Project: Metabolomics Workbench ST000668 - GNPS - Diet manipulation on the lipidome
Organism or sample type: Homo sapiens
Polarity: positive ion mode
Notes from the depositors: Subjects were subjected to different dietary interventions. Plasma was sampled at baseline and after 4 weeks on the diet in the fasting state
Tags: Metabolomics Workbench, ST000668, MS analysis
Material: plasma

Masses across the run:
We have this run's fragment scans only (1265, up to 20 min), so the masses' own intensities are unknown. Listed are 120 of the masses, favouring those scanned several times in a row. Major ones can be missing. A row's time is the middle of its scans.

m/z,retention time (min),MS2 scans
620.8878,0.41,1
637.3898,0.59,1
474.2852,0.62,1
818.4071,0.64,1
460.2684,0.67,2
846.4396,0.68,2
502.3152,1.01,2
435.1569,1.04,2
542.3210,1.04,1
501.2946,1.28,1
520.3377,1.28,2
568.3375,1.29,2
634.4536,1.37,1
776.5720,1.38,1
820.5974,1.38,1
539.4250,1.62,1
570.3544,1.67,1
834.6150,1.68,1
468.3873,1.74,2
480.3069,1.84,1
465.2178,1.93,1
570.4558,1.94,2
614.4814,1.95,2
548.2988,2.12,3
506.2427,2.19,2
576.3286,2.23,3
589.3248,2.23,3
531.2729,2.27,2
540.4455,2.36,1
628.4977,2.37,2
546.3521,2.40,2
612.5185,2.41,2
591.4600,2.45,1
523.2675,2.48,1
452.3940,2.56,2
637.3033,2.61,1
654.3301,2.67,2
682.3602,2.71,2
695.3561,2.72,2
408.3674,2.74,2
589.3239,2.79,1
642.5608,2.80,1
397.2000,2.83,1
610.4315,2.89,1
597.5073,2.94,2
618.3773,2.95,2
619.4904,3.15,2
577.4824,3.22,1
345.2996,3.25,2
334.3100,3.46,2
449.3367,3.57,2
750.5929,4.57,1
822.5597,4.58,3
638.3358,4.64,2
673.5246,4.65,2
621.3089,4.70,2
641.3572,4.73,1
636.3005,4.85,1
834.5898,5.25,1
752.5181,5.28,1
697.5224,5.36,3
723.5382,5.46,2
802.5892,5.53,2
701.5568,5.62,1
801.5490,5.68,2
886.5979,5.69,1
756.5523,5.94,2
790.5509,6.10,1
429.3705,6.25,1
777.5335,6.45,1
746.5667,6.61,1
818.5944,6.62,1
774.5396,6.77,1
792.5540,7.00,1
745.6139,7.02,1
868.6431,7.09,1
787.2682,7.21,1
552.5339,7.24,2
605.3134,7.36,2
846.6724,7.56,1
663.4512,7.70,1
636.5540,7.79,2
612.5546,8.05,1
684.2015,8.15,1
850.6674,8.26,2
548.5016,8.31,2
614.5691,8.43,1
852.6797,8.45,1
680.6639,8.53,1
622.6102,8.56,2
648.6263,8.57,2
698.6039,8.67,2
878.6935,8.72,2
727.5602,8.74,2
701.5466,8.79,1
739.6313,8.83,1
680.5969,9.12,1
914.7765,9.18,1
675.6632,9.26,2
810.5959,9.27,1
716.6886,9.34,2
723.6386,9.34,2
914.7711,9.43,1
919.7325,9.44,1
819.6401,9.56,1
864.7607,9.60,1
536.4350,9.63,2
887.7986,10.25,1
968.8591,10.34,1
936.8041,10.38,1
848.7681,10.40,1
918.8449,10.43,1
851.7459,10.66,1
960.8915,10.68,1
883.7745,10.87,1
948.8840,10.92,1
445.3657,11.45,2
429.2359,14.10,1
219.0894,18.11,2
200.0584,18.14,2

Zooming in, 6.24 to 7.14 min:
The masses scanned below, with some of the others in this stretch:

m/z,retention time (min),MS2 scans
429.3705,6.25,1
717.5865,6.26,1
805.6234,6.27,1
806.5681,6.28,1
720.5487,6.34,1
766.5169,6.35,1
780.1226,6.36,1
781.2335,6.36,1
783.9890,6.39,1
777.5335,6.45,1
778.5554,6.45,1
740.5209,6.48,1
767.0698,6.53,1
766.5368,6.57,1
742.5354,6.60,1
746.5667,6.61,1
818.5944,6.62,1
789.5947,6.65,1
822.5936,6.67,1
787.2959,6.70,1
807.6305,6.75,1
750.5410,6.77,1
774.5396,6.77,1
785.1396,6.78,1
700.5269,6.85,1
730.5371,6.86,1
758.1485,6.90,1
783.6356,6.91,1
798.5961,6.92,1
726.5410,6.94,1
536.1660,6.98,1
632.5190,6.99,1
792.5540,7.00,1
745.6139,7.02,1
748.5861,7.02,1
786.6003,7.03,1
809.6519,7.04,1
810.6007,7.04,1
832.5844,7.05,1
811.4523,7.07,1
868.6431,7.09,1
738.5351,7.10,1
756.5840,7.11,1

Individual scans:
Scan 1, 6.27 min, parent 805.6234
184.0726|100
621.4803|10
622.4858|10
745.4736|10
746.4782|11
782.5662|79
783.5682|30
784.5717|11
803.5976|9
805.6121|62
Ion formula probably C47H86N2O6P+. A better scan would help confirm this.

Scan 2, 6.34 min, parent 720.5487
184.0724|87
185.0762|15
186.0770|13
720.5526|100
Lipid: PC 31:0 (C39H78NO8P, [M+H]+). Sum composition; the individual chains are not resolved.
Annotated peaks: m/z 184.0724 C5H15NO4P+; m/z 720.5526 C39H79NO8P+ (precursor)

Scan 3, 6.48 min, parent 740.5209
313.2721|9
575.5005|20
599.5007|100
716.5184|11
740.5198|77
The ion is C41H75NO8P+. Estimated probability 0.95. Class: Glycerophospholipids.
Annotated peaks: m/z 313.2721 C19H37O3+; m/z 575.5005 C37H67O4+; m/z 599.5007 C39H67O4+; m/z 740.5198 C41H75NO8P+ (precursor)

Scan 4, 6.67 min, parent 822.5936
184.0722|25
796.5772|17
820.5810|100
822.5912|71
Ion formula probably C45H86NNaO8P+.

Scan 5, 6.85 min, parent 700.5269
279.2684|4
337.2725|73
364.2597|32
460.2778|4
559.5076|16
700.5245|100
The ion is C39H75NO7P+. Estimated probability 1.00. Class: Glycerophospholipids.
Annotated peaks: m/z 279.2684 C19H35O+; m/z 337.2725 C21H37O3+; m/z 364.2597 C18H39NO4P+; m/z 559.5076 C37H67O3+; m/z 700.5245 C39H75NO7P+ (precursor)

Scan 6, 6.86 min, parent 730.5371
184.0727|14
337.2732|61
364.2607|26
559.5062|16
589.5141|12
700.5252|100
The ion is C40H77NO8P+. Estimated probability 0.95.
Annotated peaks: m/z 184.0727 C5H15NO4P+; m/z 337.2732 C21H37O3+; m/z 559.5062 C37H67O3+; m/z 700.5252 C39H75NO7P+ loss of CH2O

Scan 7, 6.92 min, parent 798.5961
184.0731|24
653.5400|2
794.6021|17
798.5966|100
Ion formula probably C45H85NO8P+.
Annotated peaks: m/z 184.0731 C5H15NO4P+; m/z 798.5966 C45H85NO8P+ (precursor)

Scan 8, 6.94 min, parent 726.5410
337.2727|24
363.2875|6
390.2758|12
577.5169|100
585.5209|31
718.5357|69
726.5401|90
Likely formula C41H76NO7P ([M+H]+, ion C41H77NO7P+). Estimated probability 0.97.
Annotated peaks: m/z 337.2727 C21H37O3+; m/z 363.2875 C23H39O3+; m/z 390.2758 C20H41NO4P+; m/z 577.5169 C37H69O4+; m/z 585.5209 C39H69O3+; m/z 726.5401 C41H77NO7P+ (precursor)

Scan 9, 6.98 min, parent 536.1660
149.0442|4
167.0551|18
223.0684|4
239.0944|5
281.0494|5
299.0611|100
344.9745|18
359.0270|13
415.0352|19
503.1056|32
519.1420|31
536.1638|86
Likely siloxane background ion. Estimated probability 0.95.

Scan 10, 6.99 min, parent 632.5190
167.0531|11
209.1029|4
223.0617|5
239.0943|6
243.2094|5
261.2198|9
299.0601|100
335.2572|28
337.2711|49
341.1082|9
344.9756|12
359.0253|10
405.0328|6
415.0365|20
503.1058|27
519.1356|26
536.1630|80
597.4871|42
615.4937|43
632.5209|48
Ion formula probably C39H70NO5+. A better scan would help confirm this.

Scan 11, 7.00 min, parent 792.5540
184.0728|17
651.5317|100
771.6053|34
Ion formula probably C45H79NO8P+.

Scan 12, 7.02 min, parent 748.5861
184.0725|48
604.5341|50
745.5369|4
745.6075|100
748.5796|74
The ion is C41H83NO8P+.

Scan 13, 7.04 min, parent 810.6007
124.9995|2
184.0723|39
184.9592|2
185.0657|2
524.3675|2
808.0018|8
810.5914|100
phosphatidylcholine; PC 38:4; C46H84NO8P; [M+H]+.
Annotated peaks: m/z 124.9995 C2H6O4P+; m/z 184.0723 C5H15NO4P+; m/z 524.3675 C26H55NO7P+; m/z 810.5914 C46H85NO8P+ (precursor)

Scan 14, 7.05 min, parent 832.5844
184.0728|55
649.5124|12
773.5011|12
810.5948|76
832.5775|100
Comes out with scan 13, and together they fit one molecule, C46H84NO8P, as [M+H]+ there and [M+Na]+ here. From this scan alone: [M+H]+ of PC 40:7, C48H82NO8P (rule-based lipid annotation).
Annotated peaks: m/z 184.0728 C5H15NO4P+; m/z 832.5775 C48H83NO8P+ (precursor)

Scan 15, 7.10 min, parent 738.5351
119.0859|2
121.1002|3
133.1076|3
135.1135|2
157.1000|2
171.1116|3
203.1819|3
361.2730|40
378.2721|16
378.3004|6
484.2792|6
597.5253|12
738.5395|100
Likely formula C42H76NO7P ([M+H]+, ion C42H77NO7P+). Estimated probability 0.96. Class: Glycerophospholipids.
Annotated peaks: m/z 119.0859 C9H11+; m/z 121.1002 C9H13+; m/z 157.1000 C12H13+; m/z 361.2730 C23H37O3+; m/z 378.3004 C23H40NO3+; m/z 484.2792 C25H43NO6P+; m/z 597.5253 C40H69O3+; m/z 738.5395 C42H77NO7P+ (precursor)

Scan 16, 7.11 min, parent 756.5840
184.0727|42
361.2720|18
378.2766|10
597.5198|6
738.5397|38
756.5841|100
Ion formula probably C43H83NO7P+. A better scan would help confirm this. Estimated probability 0.59.
Annotated peaks: m/z 184.0727 C5H15NO4P+; m/z 361.2720 C23H37O3+; m/z 597.5198 C40H69O3+; m/z 756.5841 C43H83NO7P+ (precursor)

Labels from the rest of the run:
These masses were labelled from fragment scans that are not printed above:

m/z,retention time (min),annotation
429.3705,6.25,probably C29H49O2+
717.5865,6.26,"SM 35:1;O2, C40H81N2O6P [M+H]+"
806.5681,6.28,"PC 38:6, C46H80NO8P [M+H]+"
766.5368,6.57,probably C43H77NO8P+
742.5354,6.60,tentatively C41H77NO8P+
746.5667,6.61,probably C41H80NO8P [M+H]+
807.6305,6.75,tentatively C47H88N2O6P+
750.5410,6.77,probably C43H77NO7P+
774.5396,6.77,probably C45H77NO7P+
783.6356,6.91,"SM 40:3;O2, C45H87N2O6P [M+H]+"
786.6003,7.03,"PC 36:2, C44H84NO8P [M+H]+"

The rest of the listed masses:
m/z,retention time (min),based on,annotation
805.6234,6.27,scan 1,tentatively C47H86N2O6P+
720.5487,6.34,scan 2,"PC 31:0, C39H78NO8P [M+H]+"
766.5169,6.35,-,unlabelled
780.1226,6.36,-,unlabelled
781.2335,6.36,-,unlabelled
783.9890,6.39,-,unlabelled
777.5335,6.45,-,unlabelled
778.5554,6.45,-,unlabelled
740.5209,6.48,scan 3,C41H75NO8P+
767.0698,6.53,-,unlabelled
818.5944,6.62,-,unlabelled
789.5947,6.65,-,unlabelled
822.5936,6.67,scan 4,tentatively C45H86NNaO8P+
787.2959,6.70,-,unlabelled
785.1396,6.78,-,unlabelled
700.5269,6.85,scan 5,C39H75NO7P+
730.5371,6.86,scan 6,C40H77NO8P+
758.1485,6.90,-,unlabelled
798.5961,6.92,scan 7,tentatively C45H85NO8P+
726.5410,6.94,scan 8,probably C41H76NO7P [M+H]+
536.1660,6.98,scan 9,probably a siloxane background ion
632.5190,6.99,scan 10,tentatively C39H70NO5+
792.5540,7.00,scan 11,tentatively C45H79NO8P+
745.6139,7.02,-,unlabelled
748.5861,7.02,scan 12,probably C41H83NO8P+
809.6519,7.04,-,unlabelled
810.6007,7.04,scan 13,"PC 38:4, C46H84NO8P [M+H]+"
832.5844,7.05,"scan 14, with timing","PC 40:7, C48H82NO8P [M+H]+, though it may just be [M+Na]+ of the molecule that gives 810.6007 (PC 38:4)"
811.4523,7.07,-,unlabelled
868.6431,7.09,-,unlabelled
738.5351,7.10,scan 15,probably C42H76NO7P [M+H]+
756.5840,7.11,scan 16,tentatively C43H83NO7P+